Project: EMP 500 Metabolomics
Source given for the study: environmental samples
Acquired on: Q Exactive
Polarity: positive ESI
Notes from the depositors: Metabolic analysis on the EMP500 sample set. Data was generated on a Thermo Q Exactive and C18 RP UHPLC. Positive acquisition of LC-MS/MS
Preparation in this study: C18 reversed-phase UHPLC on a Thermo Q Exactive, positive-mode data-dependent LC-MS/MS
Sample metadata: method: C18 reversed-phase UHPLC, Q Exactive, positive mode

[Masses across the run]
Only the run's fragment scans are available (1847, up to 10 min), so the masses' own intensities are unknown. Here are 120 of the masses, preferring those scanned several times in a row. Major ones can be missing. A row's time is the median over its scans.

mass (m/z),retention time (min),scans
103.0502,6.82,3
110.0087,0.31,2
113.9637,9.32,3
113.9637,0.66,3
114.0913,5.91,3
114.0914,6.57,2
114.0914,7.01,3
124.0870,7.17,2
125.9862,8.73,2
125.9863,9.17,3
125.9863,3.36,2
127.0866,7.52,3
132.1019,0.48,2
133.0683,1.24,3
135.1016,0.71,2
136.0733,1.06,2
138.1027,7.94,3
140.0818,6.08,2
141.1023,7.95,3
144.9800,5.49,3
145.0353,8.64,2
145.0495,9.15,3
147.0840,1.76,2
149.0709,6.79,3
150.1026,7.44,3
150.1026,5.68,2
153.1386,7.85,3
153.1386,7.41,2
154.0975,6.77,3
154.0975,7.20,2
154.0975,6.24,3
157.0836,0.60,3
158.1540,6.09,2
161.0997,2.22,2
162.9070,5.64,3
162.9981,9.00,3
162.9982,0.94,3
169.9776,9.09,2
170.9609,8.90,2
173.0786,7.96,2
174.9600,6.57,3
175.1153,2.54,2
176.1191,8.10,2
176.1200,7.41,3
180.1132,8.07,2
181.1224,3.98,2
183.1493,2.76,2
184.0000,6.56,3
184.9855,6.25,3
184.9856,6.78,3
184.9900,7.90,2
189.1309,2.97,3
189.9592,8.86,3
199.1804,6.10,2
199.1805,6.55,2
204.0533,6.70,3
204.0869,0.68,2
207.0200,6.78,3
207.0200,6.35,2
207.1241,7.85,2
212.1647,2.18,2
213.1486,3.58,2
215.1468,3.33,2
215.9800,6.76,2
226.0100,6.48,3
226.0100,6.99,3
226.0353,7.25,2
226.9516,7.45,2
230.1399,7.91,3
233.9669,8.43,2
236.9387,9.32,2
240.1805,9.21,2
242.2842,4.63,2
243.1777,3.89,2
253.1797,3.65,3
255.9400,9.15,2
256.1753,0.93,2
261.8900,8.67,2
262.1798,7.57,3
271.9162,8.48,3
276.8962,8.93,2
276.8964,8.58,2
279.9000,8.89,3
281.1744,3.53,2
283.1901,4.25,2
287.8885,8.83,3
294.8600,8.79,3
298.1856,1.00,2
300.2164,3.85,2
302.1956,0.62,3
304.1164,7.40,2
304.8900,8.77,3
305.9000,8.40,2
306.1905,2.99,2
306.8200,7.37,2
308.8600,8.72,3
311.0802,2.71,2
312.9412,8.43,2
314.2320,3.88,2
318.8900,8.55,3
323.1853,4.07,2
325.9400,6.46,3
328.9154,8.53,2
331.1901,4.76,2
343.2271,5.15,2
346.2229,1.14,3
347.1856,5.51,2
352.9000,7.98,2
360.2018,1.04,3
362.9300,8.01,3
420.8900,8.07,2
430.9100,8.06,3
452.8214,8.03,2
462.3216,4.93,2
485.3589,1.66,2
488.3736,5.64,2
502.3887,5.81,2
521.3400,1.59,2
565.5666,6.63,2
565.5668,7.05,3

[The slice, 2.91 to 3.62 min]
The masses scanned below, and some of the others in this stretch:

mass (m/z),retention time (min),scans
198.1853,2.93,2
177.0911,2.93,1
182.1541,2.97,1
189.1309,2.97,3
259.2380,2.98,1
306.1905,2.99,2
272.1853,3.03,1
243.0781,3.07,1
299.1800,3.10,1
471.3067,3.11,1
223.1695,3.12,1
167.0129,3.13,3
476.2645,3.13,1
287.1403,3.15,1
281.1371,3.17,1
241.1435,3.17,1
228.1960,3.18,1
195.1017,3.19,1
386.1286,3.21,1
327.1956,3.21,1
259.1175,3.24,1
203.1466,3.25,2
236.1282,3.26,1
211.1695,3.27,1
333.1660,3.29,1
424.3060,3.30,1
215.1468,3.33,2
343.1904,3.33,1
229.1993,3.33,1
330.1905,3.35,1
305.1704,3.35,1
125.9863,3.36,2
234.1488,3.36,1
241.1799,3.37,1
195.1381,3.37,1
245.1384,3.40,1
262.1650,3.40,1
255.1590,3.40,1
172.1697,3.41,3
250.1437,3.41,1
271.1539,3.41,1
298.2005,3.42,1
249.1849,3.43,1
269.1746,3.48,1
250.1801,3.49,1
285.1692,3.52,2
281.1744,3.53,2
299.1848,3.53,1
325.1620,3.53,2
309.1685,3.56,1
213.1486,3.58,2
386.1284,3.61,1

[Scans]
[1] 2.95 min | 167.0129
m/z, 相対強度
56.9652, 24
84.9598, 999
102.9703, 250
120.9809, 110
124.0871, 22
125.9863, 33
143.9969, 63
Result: Likely inorganic or metal-containing ion.

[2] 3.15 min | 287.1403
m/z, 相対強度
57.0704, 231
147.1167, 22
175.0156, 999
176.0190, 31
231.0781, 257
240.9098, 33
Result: Ion C14H24O4P+, likely [M+H]+ of C14H23O4P; structure open.
Peaks:
- 57.0704: C4H9+
- 175.0156: C6H8O4P+
- 231.0781: C10H16O4P+ (C4H8 lost)

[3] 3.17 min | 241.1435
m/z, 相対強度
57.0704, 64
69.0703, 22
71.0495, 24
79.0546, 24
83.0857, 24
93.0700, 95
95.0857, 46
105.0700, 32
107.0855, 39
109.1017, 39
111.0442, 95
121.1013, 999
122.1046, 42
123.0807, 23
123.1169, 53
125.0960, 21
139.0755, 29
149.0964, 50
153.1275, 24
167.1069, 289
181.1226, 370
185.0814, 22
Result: Ion C13H21O4+, likely [M+H]+ of C13H20O4; structure open.
Chance of each structure for C13H20O4 [M+H]+:
- dimethyl bicyclo[3.2.2]nonane-1,5-dicarboxylate, COC(=O)C12CCCC(C(=O)OC)(CC1)CC2 0.08
- COC(=O)C1C(C)=CC(OC(C)=O)CC1(C)C 0.07
- something else 0.85
Peaks:
- 57.0704: C4H9+
- 93.0700: C7H9+
- 95.0857: C7H11+
- 111.0442: C6H7O2+
- 121.1013: C9H13+
- 123.1169: C9H15+
- 149.0964: C10H13O+ (C3H8O3 lost)
- 167.1069: C10H15O2+ (C3H6O2 lost)
- 181.1226: C11H17O2+ (C2H4O2 lost)

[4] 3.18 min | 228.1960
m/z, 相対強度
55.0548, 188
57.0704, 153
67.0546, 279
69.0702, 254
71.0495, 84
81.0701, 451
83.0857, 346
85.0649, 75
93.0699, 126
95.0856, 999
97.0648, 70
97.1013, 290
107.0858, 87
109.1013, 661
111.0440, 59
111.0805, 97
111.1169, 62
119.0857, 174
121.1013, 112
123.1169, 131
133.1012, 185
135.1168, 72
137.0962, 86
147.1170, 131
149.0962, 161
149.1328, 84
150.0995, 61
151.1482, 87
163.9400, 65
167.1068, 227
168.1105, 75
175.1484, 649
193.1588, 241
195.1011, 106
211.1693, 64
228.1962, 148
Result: Ion formula C13H26NO2+; adduct and structure open. Class: Fatty Acyls.
Peaks:
- 55.0548: C4H7+
- 57.0704: C4H9+
- 67.0546: C5H7+
- 69.0702: C5H9+
- 71.0495: C4H7O+
- 81.0701: C6H9+
- 83.0857: C6H11+
- 85.0649: C5H9O+
- 93.0699: C7H9+
- 95.0856: C7H11+
- 97.0648: C6H9O+
- 97.1013: C7H13+
- 107.0858: C8H11+
- 109.1013: C8H13+
- 111.0440: C6H7O2+
- 111.0805: C7H11O+
- 111.1169: C8H15+
- 119.0857: C9H11+
- 121.1013: C9H13+
- 123.1169: C9H15+
- 133.1012: C10H13+
- 135.1168: C10H15+
- 147.1170: C11H15+
- 149.1328: C11H17+
- 151.1482: C11H19+ (C2H7NO2 lost)
- 175.1484: C13H19+ (2 H2O + NH3 lost)
- 193.1588: C13H21O+ (H2O + NH3 lost)
- 211.1693: C13H23O2+ (NH3 lost)
- 228.1962: precursor

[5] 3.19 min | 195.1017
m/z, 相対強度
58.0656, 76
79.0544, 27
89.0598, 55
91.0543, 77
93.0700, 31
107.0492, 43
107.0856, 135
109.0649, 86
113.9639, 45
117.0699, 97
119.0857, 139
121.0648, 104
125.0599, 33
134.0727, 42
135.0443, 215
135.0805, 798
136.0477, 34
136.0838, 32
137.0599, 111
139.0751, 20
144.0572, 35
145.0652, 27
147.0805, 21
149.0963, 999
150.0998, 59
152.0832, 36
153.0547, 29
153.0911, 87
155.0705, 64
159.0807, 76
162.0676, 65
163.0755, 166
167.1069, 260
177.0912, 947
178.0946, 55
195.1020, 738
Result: Ion formula C11H15O3+; adduct and structure open.
Peaks:
- 91.0543: C7H7+
- 107.0492: C7H7O+ (C4H8O2 lost)
- 107.0856: C8H11+ (C3H4O3 lost)
- 109.0649: C7H9O+ (C4H6O2 lost)
- 117.0699: C9H9+ (C2H6O3 lost)
- 119.0857: C9H11+ (C2H4O3 lost)
- 121.0648: C8H9O+ (C3H6O2 lost)
- 135.0443: C8H7O2+ (C3H8O lost)
- 135.0805: C9H11O+ (C2H4O2 lost)
- 137.0599: C8H9O2+ (C3H6O lost)
- 149.0963: C10H13O+ (CH2O2 lost)
- 153.0911: C9H13O2+ (C2H2O lost)
- 155.0705: C8H11O3+ (C3H4 lost)
- 159.0807: C11H11O+ (2 H2O lost)
- 163.0755: C10H11O2+ (CH4O lost)
- 167.1069: C10H15O2+ (CO lost)
- 177.0912: C11H13O2+ (H2O lost)
- 195.1020: precursor

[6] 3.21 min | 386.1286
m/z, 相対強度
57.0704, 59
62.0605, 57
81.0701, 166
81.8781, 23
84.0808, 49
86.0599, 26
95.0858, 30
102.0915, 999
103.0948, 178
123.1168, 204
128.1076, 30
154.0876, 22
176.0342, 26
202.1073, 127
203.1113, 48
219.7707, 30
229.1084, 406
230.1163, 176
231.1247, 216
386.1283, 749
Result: Ion C18H20N5O3S+, likely [M+H]+ of C18H19N5O3S; structure open.
Chance of each structure for C18H19N5O3S [M+H]+:
- Nc1ccc(S(=O)(=O)Nc2nc3ccccc3nc2N2CCOCC2)cc1 0.41
- something else 0.59
Peaks:
- 57.0704: C4H9+
- 62.0605: C2H8NO+
- 81.0701: C6H9+
- 84.0808: C5H10N+
- 102.0915: C5H12NO+
- 123.1168: C9H15+
- 229.1084: C12H13N4O+
- 230.1163: C12H14N4O+•
- 231.1247: C12H15N4O+
- 386.1283: precursor

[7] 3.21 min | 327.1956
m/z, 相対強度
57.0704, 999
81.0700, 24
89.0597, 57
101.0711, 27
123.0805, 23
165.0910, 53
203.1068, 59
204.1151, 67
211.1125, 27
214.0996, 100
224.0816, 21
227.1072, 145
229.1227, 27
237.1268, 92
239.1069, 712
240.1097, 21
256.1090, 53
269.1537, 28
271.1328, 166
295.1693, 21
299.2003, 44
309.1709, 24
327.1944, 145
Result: Ion formula C21H27O3+; adduct and structure open.
Peaks:
- 57.0704: C4H9+
- 165.0910: C10H13O2+
- 203.1068: C13H15O2+
- 214.0996: C14H14O2+•
- 227.1072: C15H15O2+
- 237.1268: C17H17O+ (C4H10O2 lost)
- 239.1069: C16H15O2+ (C5H12O lost)
- 271.1328: C17H19O3+ (C4H8 lost)
- 299.2003: C20H27O2+ (CO lost)
- 327.1944: precursor

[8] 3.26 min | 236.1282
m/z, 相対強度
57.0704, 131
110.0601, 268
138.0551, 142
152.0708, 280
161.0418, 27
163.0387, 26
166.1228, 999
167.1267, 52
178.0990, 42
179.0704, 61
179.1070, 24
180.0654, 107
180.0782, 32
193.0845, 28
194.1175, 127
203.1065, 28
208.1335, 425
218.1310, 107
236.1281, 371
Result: Ion C13H18NO3+, likely [M+H]+ of C13H17NO3; structure open. Class: Benzene and substituted derivatives.
Chance of each structure for C13H17NO3 [M+H]+:
- N-(3-tert-butyl-5-formyl-4-hydroxyphenyl)acetamide, CC(=O)Nc1cc(C=O)c(O)c(C(C)(C)C)c1 0.11
- (3-acetamido-5-tert-butylphenyl) formate, CC(=O)Nc1cc(OC=O)cc(C(C)(C)C)c1 0.05
- something else 0.84
Peaks:
- 57.0704: C4H9+
- 110.0601: C6H8NO+
- 138.0551: C7H8NO2+ (C6H10O lost)
- 152.0708: C8H10NO2+ (C5H8O lost)
- 166.1228: C10H16NO+ (C3H2O2 lost)
- 179.0704: C10H11O3+ (C3H7N lost)
- 180.0654: C9H10NO3+ (C4H8 lost)
- 194.1175: C11H16NO2+ (C2H2O lost)
- 208.1335: C12H18NO2+ (CO lost)
- 236.1281: precursor

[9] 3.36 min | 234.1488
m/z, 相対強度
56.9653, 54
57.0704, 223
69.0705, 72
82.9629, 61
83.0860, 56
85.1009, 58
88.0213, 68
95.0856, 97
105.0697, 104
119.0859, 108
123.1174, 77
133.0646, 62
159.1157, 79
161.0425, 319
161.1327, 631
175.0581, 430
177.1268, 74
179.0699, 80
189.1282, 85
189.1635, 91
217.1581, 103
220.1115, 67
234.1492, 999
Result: Ion formula C14H20NO2+; adduct and structure open.
Peaks:
- 57.0704: C4H9+
- 69.0705: C5H9+
- 83.0860: C6H11+
- 85.1009: C6H13+
- 95.0856: C7H11+
- 105.0697: C8H9+
- 119.0859: C9H11+
- 123.1174: C9H15+
- 133.0646: C9H9O+
- 161.1327: C12H17+ (C2H3NO2 lost)
- 177.1268: C12H17O+ (C2H3NO lost)
- 189.1282: C13H17O+ (CH3NO lost)
- 234.1492: precursor

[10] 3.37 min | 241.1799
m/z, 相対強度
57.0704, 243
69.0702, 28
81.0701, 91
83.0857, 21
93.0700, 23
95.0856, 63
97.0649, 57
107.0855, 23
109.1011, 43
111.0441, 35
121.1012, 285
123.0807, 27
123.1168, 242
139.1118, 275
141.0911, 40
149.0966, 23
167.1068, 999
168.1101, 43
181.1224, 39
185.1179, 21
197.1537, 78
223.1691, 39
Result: Ion formula C14H25O3+; adduct and structure open.
Peaks:
- 57.0704: C4H9+
- 81.0701: C6H9+
- 95.0856: C7H11+
- 97.0649: C6H9O+
- 109.1011: C8H13+
- 121.1012: C9H13+
- 123.1168: C9H15+
- 139.1118: C9H15O+
- 141.0911: C8H13O2+
- 167.1068: C10H15O2+ (C4H10O lost)
- 197.1537: C12H21O2+ (C2H4O lost)

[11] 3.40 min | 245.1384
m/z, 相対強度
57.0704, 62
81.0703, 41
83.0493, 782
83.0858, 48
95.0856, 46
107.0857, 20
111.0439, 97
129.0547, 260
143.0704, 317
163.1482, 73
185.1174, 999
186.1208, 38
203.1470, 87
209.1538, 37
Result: Ion C12H21O5+, likely [M+H]+ of C12H20O5; structure open.
Peaks:
- 57.0704: C4H9+
- 81.0703: C6H9+
- 83.0493: C5H7O+
- 83.0858: C6H11+
- 95.0856: C7H11+
- 111.0439: C6H7O2+
- 129.0547: C6H9O3+
- 143.0704: C7H11O3+
- 185.1174: C10H17O3+ (C2H4O2 lost)

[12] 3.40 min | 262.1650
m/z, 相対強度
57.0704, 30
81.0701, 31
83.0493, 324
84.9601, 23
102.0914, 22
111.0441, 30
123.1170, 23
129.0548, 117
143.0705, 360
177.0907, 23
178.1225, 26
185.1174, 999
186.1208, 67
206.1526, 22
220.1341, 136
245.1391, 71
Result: Comes out with scan 11, and the two masses fit one molecule, C12H20O5, as [M+H]+ there and [M+NH4]+ here. That would make the ion C12H24NO5+.
Peaks:
- 83.0493: C5H7O+
- 129.0548: C6H9O3+
- 143.0705: C7H11O3+
- 185.1174: C10H17O3+ (C2H7NO2 lost)
- 245.1391: C12H21O5+ (NH3 lost)

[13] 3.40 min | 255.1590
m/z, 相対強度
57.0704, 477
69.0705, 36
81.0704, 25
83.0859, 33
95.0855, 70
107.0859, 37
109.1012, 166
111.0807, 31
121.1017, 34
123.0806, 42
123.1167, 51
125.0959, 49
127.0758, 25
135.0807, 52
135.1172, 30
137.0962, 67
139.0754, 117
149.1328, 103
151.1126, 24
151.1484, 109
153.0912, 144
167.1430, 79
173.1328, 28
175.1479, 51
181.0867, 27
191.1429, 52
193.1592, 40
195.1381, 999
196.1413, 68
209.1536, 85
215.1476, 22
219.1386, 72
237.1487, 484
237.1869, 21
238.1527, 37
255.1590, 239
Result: Ion formula C14H23O4+; adduct and structure open.
Peaks:
- 57.0704: C4H9+
- 95.0855: C7H11+
- 109.1012: C8H13+
- 123.0806: C8H11O+
- 123.1167: C9H15+
- 125.0959: C8H13O+
- 135.0807: C9H11O+
- 137.0962: C9H13O+
- 139.0754: C8H11O2+
- 149.1328: C11H17+
- 151.1484: C11H19+
- 153.0912: C9H13O2+
- 167.1430: C11H19O+ (C3H4O3 lost)
- 175.1479: C13H19+ (CH4O4 lost)
- 191.1429: C13H19O+ (CH2O2 + H2O lost)
- 193.1592: C13H21O+ (CH2O3 lost)
- 195.1381: C12H19O2+ (C2H4O2 lost)
- 209.1536: C13H21O2+ (CH2O2 lost)
- 219.1386: C14H19O2+ (2 H2O lost)
- 237.1487: C14H21O3+ (H2O lost)
- 255.1590: precursor

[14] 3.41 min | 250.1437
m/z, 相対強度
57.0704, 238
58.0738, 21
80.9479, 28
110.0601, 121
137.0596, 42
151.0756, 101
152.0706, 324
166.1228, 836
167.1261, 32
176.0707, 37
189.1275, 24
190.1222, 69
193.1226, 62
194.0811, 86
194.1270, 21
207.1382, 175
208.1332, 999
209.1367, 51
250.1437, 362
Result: Ion formula C14H20NO3+; adduct and structure open.
Peaks:
- 57.0704: C4H9+
- 110.0601: C6H8NO+
- 137.0596: C8H9O2+
- 151.0756: C9H11O2+ (C5H9NO lost)
- 152.0706: C8H10NO2+ (C6H10O lost)
- 166.1228: C10H16NO+ (C4H4O2 lost)
- 190.1222: C12H16NO+ (C2H4O2 lost)
- 193.1226: C12H17O2+ (C2H3NO lost)
- 194.0811: C10H12NO3+ (C4H8 lost)
- 207.1382: C13H19O2+ (HNCO lost)
- 208.1332: C12H18NO2+ (C2H2O lost)
- 250.1437: precursor

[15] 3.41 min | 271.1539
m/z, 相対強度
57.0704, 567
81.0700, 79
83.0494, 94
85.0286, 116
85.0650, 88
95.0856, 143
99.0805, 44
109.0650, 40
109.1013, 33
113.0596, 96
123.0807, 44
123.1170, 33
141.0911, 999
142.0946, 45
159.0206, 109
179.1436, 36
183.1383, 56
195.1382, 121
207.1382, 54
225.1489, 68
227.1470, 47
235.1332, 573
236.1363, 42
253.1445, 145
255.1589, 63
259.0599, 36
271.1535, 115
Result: Ion formula C14H23O5+; adduct and structure open.
Peaks:
- 57.0704: C4H9+
- 81.0700: C6H9+
- 83.0494: C5H7O+
- 85.0286: C4H5O2+
- 85.0650: C5H9O+
- 95.0856: C7H11+
- 99.0805: C6H11O+
- 109.0650: C7H9O+
- 113.0596: C6H9O2+
- 123.0807: C8H11O+
- 141.0911: C8H13O2+
- 183.1383: C11H19O2+ (C3H4O3 lost)
- 195.1382: C12H19O2+ (C2H4O3 lost)
- 207.1382: C13H19O2+ (CH2O2 + H2O lost)
- 225.1489: C13H21O3+ (CH2O2 lost)
- 235.1332: C14H19O3+ (2 H2O lost)
- 253.1445: C14H21O4+ (H2O lost)
- 271.1535: precursor

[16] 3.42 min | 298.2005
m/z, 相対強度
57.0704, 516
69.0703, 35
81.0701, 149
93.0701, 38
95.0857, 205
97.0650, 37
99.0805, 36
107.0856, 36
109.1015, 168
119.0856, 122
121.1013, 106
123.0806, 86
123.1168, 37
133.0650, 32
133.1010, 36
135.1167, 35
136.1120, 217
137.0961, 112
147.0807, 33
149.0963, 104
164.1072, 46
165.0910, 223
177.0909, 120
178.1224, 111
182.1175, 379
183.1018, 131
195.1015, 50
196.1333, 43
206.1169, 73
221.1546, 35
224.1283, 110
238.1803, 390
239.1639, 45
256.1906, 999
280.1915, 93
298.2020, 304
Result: Ion formula C16H28NO4+; adduct and structure open.
Peaks:
- 57.0704: C4H9+
- 81.0701: C6H9+
- 95.0857: C7H11+
- 109.1015: C8H13+
- 119.0856: C9H11+
- 121.1013: C9H13+
- 123.0806: C8H11O+
- 136.1120: C9H14N+
- 137.0961: C9H13O+
- 149.0963: C10H13O+
- 164.1072: C10H14NO+
- 165.0910: C10H13O2+
- 178.1224: C11H16NO+
- 182.1175: C10H16NO2+
- 183.1018: C10H15O3+
- 195.1015: C11H15O3+
- 196.1333: C11H18NO2+
- 224.1283: C12H18NO3+ (C4H10O lost)
- 238.1803: C14H24NO2+ (C2H4O2 lost)
- 239.1639: C14H23O3+ (C2H5NO lost)
- 256.1906: C14H26NO3+ (C2H2O lost)
- 280.1915: C16H26NO3+ (H2O lost)
- 298.2020: precursor

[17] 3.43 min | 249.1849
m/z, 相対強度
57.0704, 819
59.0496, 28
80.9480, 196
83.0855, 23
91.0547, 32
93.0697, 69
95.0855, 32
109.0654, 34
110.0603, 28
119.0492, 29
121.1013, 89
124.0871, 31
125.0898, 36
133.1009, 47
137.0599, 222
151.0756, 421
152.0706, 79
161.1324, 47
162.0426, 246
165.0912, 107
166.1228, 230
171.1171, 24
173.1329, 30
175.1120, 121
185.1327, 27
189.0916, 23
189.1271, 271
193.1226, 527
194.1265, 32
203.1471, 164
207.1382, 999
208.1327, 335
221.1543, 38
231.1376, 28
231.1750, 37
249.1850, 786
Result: Ion C16H25O2+, likely [M+H]+ of C16H24O2; structure open.
Peaks:
- 57.0704: C4H9+
- 93.0697: C7H9+
- 121.1013: C9H13+
- 133.1009: C10H13+
- 137.0599: C8H9O2+
- 151.0756: C9H11O2+ (C7H14 lost)
- 161.1324: C12H17+ (C4H8O2 lost)
- 165.0912: C10H13O2+ (C6H12 lost)
- 175.1120: C12H15O+ (C4H10O lost)
- 189.1271: C13H17O+ (C3H8O lost)
- 193.1226: C12H17O2+ (C4H8 lost)
- 207.1382: C13H19O2+ (C3H6 lost)
- 249.1850: precursor

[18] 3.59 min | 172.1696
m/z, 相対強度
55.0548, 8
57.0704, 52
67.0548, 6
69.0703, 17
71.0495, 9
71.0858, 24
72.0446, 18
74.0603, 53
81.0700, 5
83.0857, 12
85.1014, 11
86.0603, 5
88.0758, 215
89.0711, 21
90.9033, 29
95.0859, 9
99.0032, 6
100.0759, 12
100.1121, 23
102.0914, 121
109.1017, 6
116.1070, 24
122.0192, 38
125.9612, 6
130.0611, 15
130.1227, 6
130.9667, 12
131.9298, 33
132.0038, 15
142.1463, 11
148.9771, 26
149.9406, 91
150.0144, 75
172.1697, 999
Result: Ion C10H22NO+, likely [M+H]+ of C10H21NO; structure open.
Chance of each structure for C10H21NO [M+H]+:
- Decanamide, CCCCCCCCCC(N)=O 0.48
- something else 0.52
Peaks:
- 57.0704: C4H9+
- 69.0703: C5H9+
- 71.0495: C4H7O+
- 71.0858: C5H11+
- 72.0446: C3H6NO+
- 74.0603: C3H8NO+ (C7H14 lost)
- 83.0857: C6H11+ (C4H11NO lost)
- 85.1014: C6H13+ (C4H9NO lost)
- 88.0758: C4H10NO+ (C6H12 lost)
- 95.0859: C7H11+
- 100.0759: C5H10NO+ (C5H12 lost)
- 100.1121: C6H14N+ (C4H8O lost)
- 102.0914: C5H12NO+ (C5H10 lost)
- 116.1070: C6H14NO+ (C4H8 lost)
- 172.1697: precursor

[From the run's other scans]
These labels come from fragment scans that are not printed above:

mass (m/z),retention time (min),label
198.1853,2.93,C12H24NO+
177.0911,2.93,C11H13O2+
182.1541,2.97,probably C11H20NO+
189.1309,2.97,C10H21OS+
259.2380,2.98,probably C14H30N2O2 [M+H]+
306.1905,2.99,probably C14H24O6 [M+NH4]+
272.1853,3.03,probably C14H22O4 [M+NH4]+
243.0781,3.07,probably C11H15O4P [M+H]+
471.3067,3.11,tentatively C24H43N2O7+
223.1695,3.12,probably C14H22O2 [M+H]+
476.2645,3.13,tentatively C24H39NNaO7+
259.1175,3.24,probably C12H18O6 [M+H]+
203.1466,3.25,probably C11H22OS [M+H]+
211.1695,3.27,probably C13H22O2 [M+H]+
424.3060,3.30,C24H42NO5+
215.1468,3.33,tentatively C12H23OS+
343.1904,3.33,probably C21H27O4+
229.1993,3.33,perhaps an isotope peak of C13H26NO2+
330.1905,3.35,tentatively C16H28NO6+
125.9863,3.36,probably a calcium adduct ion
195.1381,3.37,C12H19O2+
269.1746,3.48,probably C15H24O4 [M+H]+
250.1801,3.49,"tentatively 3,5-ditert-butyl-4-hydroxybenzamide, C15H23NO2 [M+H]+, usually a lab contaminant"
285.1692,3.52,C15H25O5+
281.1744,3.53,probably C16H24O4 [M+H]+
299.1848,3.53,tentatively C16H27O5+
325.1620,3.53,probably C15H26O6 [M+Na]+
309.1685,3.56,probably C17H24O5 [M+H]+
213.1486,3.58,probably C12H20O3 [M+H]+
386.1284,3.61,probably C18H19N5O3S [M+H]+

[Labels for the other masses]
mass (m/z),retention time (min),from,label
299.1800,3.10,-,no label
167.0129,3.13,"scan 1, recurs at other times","probably an inorganic or metal-containing ion (perhaps background, or a peak's tail)"
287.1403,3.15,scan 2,probably C14H23O4P [M+H]+
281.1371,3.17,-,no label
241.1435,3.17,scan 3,probably C13H20O4 [M+H]+
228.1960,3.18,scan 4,C13H26NO2+
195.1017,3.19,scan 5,C11H15O3+
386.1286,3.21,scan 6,probably C18H19N5O3S [M+H]+
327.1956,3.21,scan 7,C21H27O3+
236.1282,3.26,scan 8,probably C13H17NO3 [M+H]+
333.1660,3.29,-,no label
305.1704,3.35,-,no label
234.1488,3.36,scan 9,C14H20NO2+
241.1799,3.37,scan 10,C14H25O3+
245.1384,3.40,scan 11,probably C12H20O5 [M+H]+
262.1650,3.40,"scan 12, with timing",probably [M+NH4]+ of the molecule that gives 245.1384 (C12H20O5)
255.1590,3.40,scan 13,C14H23O4+
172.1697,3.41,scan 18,probably C10H21NO [M+H]+
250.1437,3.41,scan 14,C14H20NO3+
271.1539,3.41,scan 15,C14H23O5+
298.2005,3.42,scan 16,C16H28NO4+
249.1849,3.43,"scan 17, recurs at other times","probably C16H24O2 [M+H]+ (perhaps background, or a peak's tail)"

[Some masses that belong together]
- At 3.40 min, 2 masses probably come from one molecule, C12H20O5: 245.1384 [M+H]+ and 262.1650 [M+NH4]+.